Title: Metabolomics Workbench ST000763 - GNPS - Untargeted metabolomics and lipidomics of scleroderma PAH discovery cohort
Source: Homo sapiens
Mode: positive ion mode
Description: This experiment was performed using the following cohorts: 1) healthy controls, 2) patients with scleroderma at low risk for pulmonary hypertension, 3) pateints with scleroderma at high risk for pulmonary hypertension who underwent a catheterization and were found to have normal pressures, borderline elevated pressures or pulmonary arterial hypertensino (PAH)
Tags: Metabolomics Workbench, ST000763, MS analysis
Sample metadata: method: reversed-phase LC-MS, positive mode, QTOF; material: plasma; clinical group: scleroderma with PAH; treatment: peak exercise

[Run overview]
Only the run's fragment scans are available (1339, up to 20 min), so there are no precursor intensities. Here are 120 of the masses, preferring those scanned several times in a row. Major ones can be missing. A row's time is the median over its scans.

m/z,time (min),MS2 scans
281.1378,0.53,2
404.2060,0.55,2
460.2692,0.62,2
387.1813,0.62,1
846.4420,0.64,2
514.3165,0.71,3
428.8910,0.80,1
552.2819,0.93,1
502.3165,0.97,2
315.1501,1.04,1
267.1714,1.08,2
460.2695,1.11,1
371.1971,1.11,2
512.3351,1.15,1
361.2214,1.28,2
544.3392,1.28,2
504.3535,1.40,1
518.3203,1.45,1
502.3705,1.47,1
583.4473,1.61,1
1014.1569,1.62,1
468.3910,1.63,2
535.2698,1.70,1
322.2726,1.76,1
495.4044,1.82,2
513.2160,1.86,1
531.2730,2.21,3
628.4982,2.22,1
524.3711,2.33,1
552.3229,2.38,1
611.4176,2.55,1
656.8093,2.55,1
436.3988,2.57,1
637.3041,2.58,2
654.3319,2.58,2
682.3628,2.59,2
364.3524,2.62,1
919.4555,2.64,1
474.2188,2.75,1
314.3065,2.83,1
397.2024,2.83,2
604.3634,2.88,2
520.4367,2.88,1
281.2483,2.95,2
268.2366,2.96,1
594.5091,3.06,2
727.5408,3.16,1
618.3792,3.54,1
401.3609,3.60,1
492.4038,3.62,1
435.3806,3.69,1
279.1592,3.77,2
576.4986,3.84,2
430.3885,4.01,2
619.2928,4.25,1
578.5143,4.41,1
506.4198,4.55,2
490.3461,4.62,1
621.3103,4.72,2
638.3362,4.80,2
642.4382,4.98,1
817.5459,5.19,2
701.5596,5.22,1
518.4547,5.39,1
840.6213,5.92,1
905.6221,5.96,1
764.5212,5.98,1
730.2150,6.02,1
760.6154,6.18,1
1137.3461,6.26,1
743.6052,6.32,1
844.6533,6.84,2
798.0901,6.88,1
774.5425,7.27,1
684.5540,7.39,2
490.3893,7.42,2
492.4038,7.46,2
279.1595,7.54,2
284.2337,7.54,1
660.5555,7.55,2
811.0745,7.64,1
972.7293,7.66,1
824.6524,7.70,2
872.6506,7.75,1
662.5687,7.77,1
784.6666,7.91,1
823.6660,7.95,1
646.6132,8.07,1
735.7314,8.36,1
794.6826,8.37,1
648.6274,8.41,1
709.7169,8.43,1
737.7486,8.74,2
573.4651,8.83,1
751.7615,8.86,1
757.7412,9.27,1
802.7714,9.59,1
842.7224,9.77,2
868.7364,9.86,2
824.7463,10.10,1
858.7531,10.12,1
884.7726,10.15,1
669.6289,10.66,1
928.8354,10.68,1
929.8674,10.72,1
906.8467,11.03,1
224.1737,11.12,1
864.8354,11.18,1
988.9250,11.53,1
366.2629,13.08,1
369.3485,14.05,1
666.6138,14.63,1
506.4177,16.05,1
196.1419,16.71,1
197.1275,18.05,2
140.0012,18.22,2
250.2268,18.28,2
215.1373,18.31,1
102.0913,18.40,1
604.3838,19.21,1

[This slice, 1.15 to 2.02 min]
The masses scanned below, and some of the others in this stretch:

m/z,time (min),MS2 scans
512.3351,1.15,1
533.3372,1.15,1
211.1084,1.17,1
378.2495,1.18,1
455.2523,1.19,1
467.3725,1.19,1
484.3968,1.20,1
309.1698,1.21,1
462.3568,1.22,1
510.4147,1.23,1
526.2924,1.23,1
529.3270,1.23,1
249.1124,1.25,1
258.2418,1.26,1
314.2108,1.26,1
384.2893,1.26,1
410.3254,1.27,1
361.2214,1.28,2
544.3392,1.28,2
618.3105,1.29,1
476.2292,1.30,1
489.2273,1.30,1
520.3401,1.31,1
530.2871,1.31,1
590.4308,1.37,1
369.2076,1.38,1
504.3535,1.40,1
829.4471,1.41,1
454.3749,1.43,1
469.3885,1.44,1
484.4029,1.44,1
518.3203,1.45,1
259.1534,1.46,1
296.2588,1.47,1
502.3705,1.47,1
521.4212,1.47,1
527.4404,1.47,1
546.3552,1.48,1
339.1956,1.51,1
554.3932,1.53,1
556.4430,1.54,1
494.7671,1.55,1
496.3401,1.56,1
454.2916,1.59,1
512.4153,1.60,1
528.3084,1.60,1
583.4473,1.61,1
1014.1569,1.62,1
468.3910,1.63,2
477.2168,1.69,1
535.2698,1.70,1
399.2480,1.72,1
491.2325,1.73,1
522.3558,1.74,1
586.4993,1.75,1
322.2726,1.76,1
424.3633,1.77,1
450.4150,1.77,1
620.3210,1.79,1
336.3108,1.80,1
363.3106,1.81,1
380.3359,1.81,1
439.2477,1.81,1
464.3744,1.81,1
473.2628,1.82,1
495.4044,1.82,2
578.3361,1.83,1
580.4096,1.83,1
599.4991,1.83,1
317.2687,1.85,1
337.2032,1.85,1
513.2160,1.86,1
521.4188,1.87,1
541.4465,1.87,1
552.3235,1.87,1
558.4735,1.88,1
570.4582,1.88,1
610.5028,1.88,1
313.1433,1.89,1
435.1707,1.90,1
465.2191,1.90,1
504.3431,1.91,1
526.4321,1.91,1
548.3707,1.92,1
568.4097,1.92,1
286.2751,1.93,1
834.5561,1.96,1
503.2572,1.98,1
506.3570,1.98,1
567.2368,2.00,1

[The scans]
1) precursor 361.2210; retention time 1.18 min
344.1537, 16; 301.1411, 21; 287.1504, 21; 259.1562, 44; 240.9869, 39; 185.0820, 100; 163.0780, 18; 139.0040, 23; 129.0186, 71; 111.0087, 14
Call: Tentatively Tributyl citrate, CCCCOC(=O)CC(O)(CC(=O)OCCCC)C(=O)OCCCC (C18H32O7, [M+H]+). This scan alone may not settle the call. (p = 0.57).
Annotated peaks:
  111.0087: C5H3O3+
  129.0186: C5H5O4+
  185.0820: C9H13O4+
  259.1562: C13H23O5+
  287.1504: C14H23O6+
Structure candidates for C18H32O7 [M+H]+, most likely first:
  Tributyl citrate, CCCCOC(=O)CC(O)(CC(=O)OCCCC)C(=O)OCCCC: 0.57
  tris(2-methylpropyl) 2-hydroxypropane-1,2,3-tricarboxylate, CC(C)COC(=O)CC(O)(CC(=O)OCC(C)C)C(=O)OCC(C)C: 0.07
  dibutyl 2-(1-butylperoxyethenyl)-2-hydroxybutanedioate, C=C(OOCCCC)C(O)(CC(=O)OCCCC)C(=O)OCCCC: 0.07
  CCCCOC(=O)CC(O)(CC(=O)OCC(C)C)C(=O)OCC(C)C: 0.06
  none of these: 0.23

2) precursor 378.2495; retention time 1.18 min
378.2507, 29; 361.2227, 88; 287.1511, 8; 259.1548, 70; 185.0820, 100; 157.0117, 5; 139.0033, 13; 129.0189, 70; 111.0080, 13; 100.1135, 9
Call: The ion is C18H36NO7+. (p = 1.00). Class: Carboxylic acids and derivatives.
Annotated peaks:
  111.0080: C5H3O3+
  129.0189: C5H5O4+
  185.0820: C9H13O4+
  259.1548: C13H23O5+
  361.2227: C18H33O7+
  378.2507: C18H36NO7+ precursor

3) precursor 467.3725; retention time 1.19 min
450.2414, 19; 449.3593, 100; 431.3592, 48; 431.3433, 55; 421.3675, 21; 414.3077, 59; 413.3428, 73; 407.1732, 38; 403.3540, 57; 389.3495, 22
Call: Best ion formula, uncertain: C28H51O5+.

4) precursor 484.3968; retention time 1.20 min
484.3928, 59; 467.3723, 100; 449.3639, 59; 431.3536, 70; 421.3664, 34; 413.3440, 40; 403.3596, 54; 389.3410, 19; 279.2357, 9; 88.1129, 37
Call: Neutral losses: NH3 to 467.3723, H2O + NH3 to 449.3639. Ranked ion formulas (unconfirmed): C28H54NO5+ 0.54. Assuming C28H54NO5+: fragment formulas: 467.3723 C28H51O5+, 449.3639 C28H49O4+, 431.3536 C28H47O3+, 413.3440 C28H45O2+, 403.3596 C27H47O2+, 389.3410 C26H45O2+.

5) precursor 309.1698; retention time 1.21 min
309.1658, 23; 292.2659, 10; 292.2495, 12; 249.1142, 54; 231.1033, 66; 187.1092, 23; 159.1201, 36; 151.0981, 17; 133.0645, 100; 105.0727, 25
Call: Best ion formula, uncertain: C17H25O5+. This scan alone may not settle the call. (p = 0.73).
Annotated peaks:
  133.0645: C9H9O+
  151.0981: C6H15O4+
  231.1033: C14H15O3+
  249.1142: C14H17O4+

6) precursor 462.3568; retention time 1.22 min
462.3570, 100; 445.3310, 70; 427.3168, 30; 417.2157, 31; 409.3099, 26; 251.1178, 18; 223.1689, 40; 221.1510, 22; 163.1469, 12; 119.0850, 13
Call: Best ion formula, uncertain: C28H48NO4+. This scan alone may not settle the call.

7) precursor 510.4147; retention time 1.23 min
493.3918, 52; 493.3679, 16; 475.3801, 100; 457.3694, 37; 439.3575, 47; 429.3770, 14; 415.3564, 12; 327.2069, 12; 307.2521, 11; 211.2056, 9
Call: Best ion formula, uncertain: C30H56NO5+. This scan alone may not settle the call. (p = 0.77).
Annotated peaks:
  211.2056: C14H27O+
  307.2521: C19H33NO2+•
  327.2069: C17H29NO5+•
  415.3564: C28H47O2+
  429.3770: C29H49O2+
  439.3575: C30H47O2+
  457.3694: C30H49O3+
  475.3801: C30H51O4+
  493.3918: C30H53O5+

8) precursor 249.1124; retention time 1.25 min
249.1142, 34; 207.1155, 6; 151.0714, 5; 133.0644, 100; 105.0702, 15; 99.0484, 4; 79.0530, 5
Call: Ion C14H17O4+, likely [M+H]+ of C14H16O4; structure open. This scan alone may not settle the call. (p = 0.74).
Annotated peaks:
  105.0702: C8H9+
  133.0644: C9H9O+
  249.1142: C14H17O4+ precursor

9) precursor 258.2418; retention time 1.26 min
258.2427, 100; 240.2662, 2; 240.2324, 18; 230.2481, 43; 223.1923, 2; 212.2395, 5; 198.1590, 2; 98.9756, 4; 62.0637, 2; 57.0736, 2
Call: Best ion formula, uncertain: C15H32NO2+. (p = 0.79).
Annotated peaks:
  212.2395: C14H30N+
  230.2481: C14H32NO+
  240.2324: C15H30NO+
  258.2427: C15H32NO2+ precursor

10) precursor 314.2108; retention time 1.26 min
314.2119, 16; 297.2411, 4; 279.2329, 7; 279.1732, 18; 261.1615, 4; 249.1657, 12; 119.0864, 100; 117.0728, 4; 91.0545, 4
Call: Ion C20H28NO2+, likely [M+NH4]+ of C20H24O2; structure open. (p = 0.79).
Annotated peaks:
  91.0545: C7H7+
  119.0864: C9H11+
  249.1657: C19H21+
  314.2119: C20H28NO2+ precursor

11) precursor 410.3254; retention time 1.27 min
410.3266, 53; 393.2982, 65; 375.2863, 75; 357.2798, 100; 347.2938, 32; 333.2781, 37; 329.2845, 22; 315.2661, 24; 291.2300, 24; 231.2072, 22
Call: The ion is C24H44NO4+. This scan alone may not settle the call.

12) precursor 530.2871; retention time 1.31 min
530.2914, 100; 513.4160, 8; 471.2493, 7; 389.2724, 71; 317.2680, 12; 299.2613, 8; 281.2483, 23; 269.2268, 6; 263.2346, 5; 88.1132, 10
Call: Best ion formula, uncertain: C26H45NO8P+.
Annotated peaks:
  88.1132: C5H14N+
  269.2268: C20H29+
  281.2483: C18H33O2+
  299.2613: C21H33N+•
  389.2724: C24H37O4+
  530.2914: C26H45NO8P+ precursor

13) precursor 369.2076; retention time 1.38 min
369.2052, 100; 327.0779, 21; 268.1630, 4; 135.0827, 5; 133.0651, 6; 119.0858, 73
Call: Best ion formula, uncertain: C23H29O4+. This scan alone may not settle the call. (p = 0.61).
Annotated peaks:
  119.0858: C9H11+
  133.0651: C9H9O+
  369.2052: C23H29O4+ precursor

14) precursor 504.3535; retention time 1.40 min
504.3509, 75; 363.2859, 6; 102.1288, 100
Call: Fragments with one fitting formula: 102.1288 C6H16N+. Ranked ion formulas (unconfirmed): C26H50NO8+ 0.31.

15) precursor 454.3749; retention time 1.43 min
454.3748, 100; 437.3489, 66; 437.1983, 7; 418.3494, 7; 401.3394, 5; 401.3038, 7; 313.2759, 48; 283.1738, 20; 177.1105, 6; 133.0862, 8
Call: Best ion formula, uncertain: C23H52NO7+. This scan alone may not settle the call.

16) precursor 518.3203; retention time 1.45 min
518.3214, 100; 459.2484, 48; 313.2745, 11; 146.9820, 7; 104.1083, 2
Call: A weak lead: LPC 16:0, C24H50NO7P, [M+Na]+. (p = 0.63).
Annotated peaks:
  104.1083: C5H14NO+
  146.9820: C2H5NaO4P+
  313.2745: C19H37O3+
  459.2484: C21H41NaO7P+
  518.3214: C24H50NNaO7P+ precursor

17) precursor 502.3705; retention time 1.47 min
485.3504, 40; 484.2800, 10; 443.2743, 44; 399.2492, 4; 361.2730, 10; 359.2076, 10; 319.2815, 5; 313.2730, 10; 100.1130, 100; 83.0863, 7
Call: Best ion formula, uncertain: C27H52NO7+. This scan alone may not settle the call. (p = 0.61).
Annotated peaks:
  83.0863: C6H11+
  359.2076: C18H31O7+
  485.3504: C27H49O7+

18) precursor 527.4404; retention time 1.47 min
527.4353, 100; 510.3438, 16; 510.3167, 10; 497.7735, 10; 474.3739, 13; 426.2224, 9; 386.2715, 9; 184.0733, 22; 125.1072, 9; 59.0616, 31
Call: Fragments with one fitting formula: 125.1072 C7H13N2+, 59.0616 C2H7N2+.

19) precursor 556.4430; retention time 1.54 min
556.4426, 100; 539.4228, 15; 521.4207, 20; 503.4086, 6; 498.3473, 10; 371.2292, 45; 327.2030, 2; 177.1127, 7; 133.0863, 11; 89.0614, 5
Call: [M+NH4]+ of C28H58O9; a weak lead is Octaethylene glycol monododecyl ether, CCCCCCCCCCCCOCCOCCOCCOCCOCCOCCOCCOCCO or something close to it. (p = 0.60). Class: Organooxygen compounds.
Annotated peaks:
  133.0863: C6H13O3+
  177.1127: C8H17O4+
  327.2030: C14H31O8+
  371.2292: C16H35O9+
  556.4426: C28H62NO9+ precursor

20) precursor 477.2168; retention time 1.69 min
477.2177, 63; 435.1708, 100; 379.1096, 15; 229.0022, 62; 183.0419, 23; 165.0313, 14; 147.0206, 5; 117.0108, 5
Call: Best ion formula, uncertain: C22H39O7P2+. (p = 0.74). Class: Benzene and substituted derivatives.
Annotated peaks:
  147.0206: C5H8O3P+
  165.0313: C5H10O4P+
  229.0022: C5H11O6P2+
  379.1096: C15H25O7P2+
  435.1708: C19H33O7P2+
  477.2177: C22H39O7P2+ precursor

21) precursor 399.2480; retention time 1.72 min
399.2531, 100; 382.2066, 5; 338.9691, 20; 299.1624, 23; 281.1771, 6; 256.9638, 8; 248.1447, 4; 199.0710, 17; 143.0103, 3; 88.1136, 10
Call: Likely Tri(butoxyethyl)phosphate, CCCCOCCOP(=O)(OCCOCCCC)OCCOCCCC (C18H39O7P, [M+H]+).

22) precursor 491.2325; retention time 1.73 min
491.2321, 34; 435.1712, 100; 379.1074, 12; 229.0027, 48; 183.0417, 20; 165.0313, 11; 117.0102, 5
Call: Best ion formula, uncertain: C23H41O7P2+. (p = 0.59). Class: Benzene and substituted derivatives.
Annotated peaks:
  165.0313: C5H10O4P+
  229.0027: C5H11O6P2+
  379.1074: C15H25O7P2+
  435.1712: C19H33O7P2+
  491.2321: C23H41O7P2+ precursor

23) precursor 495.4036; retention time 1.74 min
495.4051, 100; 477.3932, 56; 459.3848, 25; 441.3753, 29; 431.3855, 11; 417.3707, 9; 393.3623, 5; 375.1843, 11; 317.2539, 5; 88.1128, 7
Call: Best ion formula, uncertain: C30H55O5+. This scan alone may not settle the call. (p = 0.78).
Annotated peaks:
  441.3753: C30H49O2+
  459.3848: C30H51O3+
  477.3932: C30H53O4+
  495.4051: C30H55O5+ precursor

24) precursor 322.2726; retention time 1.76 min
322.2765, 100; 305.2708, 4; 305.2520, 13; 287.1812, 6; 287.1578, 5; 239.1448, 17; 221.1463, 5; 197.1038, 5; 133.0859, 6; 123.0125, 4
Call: Best ion formula, uncertain: C20H36NO2+. This scan alone may not settle the call.

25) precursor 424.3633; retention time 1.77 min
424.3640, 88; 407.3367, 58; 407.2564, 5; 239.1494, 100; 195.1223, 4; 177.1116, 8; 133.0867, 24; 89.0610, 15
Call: Likely Laureth-5, CCCCCCCCCCCCOCCOCCOCCOCCOCCO or a close isomer (C22H46O6, [M+NH4]+). (p = 0.78).
Annotated peaks:
  195.1223: C8H19O5+
  239.1494: C10H23O6+
  407.3367: C22H47O6+
  424.3640: C22H50NO6+ precursor

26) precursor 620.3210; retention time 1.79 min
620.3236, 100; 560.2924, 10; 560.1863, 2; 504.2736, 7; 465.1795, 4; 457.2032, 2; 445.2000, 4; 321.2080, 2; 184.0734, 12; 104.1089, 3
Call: No confident match or formula.

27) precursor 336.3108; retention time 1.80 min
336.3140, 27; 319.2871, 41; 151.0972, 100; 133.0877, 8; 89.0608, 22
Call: Likely Triethylene Glycol Monododecyl Ether, CCCCCCCCCCCCOCCOCCOCCO or a close isomer (C18H38O4, [M+NH4]+). (p = 0.80). Class: Organooxygen compounds.
Annotated peaks:
  151.0972: C6H15O4+
  319.2871: C18H39O4+
  336.3140: C18H42NO4+ precursor

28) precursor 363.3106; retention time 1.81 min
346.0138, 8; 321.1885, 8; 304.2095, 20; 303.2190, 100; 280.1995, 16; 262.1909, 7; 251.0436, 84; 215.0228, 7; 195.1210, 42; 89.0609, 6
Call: Best ion formula, uncertain: C20H43O5+. This scan alone may not settle the call.

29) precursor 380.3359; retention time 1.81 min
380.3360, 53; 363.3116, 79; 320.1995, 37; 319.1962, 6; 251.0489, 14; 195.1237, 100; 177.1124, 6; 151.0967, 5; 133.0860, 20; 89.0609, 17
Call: Likely 3,6,9,12-Tetraoxatetracosan-1-ol, CCCCCCCCCCCCOCCOCCOCCOCCO or a close isomer (C20H42O5, [M+NH4]+). (p = 0.76).
Annotated peaks:
  151.0967: C6H15O4+
  195.1237: C8H19O5+
  363.3116: C20H43O5+
  380.3360: C20H46NO5+ precursor

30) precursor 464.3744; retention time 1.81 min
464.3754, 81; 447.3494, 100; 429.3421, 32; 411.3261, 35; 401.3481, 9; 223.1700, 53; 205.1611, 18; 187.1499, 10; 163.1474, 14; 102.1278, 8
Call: Ion C28H50NO4+, likely [M+NH4]+ of C28H46O4; structure open. (p = 0.76).
Annotated peaks:
  187.1499: C14H19+
  223.1700: C14H23O2+
  411.3261: C28H43O2+
  447.3494: C28H47O4+
  464.3754: C28H50NO4+ precursor

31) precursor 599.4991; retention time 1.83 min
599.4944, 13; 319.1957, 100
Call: Best ion formula, uncertain: C34H67N2O6+. This ion alone may not settle the call.

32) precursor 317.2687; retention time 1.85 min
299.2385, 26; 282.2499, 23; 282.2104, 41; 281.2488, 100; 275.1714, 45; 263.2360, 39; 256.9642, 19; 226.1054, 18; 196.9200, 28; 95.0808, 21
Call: [M+H]+ of C18H36O4; a weak lead is 9,10-Dihydroxystearic acid, CCCCCCCCC(O)C(O)CCCCCCCC(=O)O or something close to it.

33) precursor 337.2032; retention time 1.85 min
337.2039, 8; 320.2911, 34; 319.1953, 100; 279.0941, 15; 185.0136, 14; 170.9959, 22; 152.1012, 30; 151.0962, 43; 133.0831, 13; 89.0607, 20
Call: Neutral losses: H2O to 319.1953. Fragments with one fitting formula: 89.0607 C4H9O2+. Often a marker: 89.0607 (polyethylene glycol unit); isomers are possible.

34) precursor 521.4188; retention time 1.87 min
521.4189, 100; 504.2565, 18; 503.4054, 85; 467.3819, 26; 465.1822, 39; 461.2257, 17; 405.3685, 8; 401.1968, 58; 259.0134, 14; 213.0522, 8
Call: Best ion formula, uncertain: C32H57O5+. This scan alone may not settle the call.

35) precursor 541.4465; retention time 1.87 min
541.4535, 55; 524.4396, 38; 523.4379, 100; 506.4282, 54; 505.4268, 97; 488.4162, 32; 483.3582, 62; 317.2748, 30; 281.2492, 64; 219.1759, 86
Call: Best ion formula, uncertain: C32H61O6+. This scan alone may not settle the call. (p = 0.75).
Annotated peaks:
  219.1759: C15H23O+
  281.2492: C18H33O2+
  505.4268: C32H57O4+
  523.4379: C32H59O5+
  541.4535: C32H61O6+ precursor

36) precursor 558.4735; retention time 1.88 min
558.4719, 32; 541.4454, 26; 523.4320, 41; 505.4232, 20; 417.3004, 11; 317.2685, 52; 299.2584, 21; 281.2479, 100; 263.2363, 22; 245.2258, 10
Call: Best ion formula, uncertain: C32H64NO6+. (p = 0.89).
Annotated peaks:
  281.2479: C18H33O2+
  299.2584: C18H35O3+
  317.2685: C18H37O4+
  541.4454: C32H61O6+
  558.4719: C32H64NO6+ precursor

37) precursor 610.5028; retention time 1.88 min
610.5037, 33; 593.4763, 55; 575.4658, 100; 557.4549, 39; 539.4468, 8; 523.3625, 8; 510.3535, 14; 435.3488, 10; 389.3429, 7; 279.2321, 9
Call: The ion is C36H68NO6+. This scan alone may not settle the call.

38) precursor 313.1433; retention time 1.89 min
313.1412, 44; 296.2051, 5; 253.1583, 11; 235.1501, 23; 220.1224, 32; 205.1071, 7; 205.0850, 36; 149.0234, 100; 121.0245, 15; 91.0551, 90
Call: Likely Benzyl butyl phthalate, CCCCOC(=O)c1ccccc1C(=O)OCc1ccccc1 or a close isomer (C19H20O4, [M+H]+). (p = 0.79). Class: Benzene and substituted derivatives.
Annotated peaks:
  91.0551: C7H7+
  149.0234: C8H5O3+
  235.1501: C18H19+
  313.1412: C19H21O4+ precursor
Structure candidates for C19H20O4 [M+H]+, most likely first:
  Benzyl butyl phthalate, CCCCOC(=O)c1ccccc1C(=O)OCc1ccccc1: 0.44
  none of these: 0.56

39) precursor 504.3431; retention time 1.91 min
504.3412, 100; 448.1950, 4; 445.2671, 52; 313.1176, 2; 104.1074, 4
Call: The ion is C24H52NNaO6P+. This ion alone may not settle the call.

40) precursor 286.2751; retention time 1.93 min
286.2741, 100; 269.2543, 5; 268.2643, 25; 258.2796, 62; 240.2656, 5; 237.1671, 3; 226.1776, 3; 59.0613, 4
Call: Ranked ion formulas (unconfirmed): C17H36NO2+ 0.76. The first would be C17H35NO2 as [M+H]+. Assuming C17H36NO2+: peaks explained: 268.2643 C17H34NO+, 258.2796 C16H36NO+.

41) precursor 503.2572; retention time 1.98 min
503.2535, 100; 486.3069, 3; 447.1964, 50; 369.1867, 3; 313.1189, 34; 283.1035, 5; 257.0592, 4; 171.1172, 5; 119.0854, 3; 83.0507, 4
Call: Neutral losses: C4H8 to 447.1964. Fragments with one fitting formula: 171.1172 C13H15+, 119.0854 C9H11+.

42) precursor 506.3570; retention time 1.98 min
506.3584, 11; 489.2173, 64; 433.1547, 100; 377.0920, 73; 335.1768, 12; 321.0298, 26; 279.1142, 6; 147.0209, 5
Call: Best ion formula, uncertain: C26H53NO6P+. Much of the strong signal is not assigned to this ion.

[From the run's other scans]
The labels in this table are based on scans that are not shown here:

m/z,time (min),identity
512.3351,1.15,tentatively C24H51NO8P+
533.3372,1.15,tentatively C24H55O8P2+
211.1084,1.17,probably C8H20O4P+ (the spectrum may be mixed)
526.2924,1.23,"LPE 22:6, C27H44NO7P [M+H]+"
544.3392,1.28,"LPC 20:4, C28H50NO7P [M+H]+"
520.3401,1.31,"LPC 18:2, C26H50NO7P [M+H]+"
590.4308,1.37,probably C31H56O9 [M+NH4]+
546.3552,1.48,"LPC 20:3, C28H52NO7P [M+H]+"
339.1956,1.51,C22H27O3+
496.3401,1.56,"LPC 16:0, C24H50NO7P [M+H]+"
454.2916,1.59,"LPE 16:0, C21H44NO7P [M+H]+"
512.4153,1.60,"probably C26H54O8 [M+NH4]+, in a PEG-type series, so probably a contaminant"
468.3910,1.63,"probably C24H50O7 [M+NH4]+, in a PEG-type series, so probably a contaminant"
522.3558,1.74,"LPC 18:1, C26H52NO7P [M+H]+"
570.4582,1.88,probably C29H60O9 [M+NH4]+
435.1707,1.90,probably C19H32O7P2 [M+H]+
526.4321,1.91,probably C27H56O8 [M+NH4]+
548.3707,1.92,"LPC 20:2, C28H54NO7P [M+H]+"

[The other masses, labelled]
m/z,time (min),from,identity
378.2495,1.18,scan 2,C18H36NO7+
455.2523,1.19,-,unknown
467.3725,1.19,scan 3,tentatively C28H51O5+
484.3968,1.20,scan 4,unknown
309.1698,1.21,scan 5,tentatively C17H25O5+
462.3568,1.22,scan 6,tentatively C28H48NO4+
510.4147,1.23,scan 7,tentatively C30H56NO5+
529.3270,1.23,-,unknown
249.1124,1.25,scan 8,probably C14H16O4 [M+H]+
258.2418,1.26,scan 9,tentatively C15H32NO2+
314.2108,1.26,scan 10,probably C20H24O2 [M+NH4]+
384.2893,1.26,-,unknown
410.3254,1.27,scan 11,probably C24H44NO4+
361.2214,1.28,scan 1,"tentatively Tributyl citrate, C18H32O7 [M+H]+, usually a lab contaminant"
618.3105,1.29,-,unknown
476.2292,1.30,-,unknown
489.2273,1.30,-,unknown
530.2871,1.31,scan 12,tentatively C26H45NO8P+
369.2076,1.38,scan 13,tentatively C23H29O4+
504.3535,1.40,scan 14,unknown
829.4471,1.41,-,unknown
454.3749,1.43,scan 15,tentatively C23H52NO7+
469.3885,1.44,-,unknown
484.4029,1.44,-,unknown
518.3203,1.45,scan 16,"tentatively LPC 16:0, C24H50NO7P [M+Na]+"
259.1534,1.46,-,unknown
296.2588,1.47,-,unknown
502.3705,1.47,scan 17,tentatively C27H52NO7+
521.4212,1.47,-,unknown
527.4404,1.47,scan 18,unknown
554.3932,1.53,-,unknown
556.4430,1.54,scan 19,"tentatively Octaethylene glycol monododecyl ether or an isomer, C28H58O9 [M+NH4]+, usually a lab contaminant"
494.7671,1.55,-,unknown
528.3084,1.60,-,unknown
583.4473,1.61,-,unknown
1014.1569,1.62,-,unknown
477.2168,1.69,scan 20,tentatively C22H39O7P2+
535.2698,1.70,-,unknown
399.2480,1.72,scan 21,"likely Tri(butoxyethyl)phosphate, C18H39O7P [M+H]+, usually a lab contaminant"
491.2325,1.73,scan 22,tentatively C23H41O7P2+
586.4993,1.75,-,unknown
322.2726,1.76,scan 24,tentatively C20H36NO2+
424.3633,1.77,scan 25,"likely Laureth-5 or an isomer, C22H46O6 [M+NH4]+, usually a lab contaminant"
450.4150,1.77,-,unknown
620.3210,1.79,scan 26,unknown
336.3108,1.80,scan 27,"likely Triethylene Glycol Monododecyl Ether or an isomer, C18H38O4 [M+NH4]+, usually a lab contaminant"
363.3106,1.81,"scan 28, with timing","probably [M+H]+ of the molecule that gives 380.3359 (likely 3,6,9,12-Tetraoxatetracosan-1-ol or an isomer), usually a lab contaminant"
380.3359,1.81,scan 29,"likely 3,6,9,12-Tetraoxatetracosan-1-ol or an isomer, C20H42O5 [M+NH4]+, usually a lab contaminant"
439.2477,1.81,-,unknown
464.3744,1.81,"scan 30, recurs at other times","probably C28H46O4 [M+NH4]+ (perhaps background, or a peak's tail)"
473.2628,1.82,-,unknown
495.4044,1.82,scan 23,tentatively C30H55O5+
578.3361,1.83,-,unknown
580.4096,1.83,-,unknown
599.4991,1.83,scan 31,tentatively C34H67N2O6+
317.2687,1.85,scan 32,"tentatively 9,10-Dihydroxystearic acid or an isomer, C18H36O4 [M+H]+"
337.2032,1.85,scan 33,unknown
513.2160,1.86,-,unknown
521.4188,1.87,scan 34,tentatively C32H57O5+
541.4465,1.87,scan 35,tentatively C32H61O6+
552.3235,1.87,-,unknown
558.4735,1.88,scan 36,tentatively C32H64NO6+
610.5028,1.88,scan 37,probably C36H68NO6+
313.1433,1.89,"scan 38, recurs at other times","likely Benzyl butyl phthalate or an isomer, C19H20O4 [M+H]+, usually a lab contaminant (perhaps background, or a peak's tail)"
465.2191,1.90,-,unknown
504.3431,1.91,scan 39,probably C24H52NNaO6P+
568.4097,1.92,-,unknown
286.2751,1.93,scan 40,unknown
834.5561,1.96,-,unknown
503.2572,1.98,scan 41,unknown
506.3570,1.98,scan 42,tentatively C26H53NO6P+ (the spectrum may be mixed)
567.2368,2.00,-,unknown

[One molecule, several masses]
- At 1.81 min, 2 masses probably come from one molecule, likely 3,6,9,12-Tetraoxatetracosan-1-ol or an isomer (C20H42O5), usually a lab contaminant: 380.3359 [M+NH4]+ and 363.3106 [M+H]+.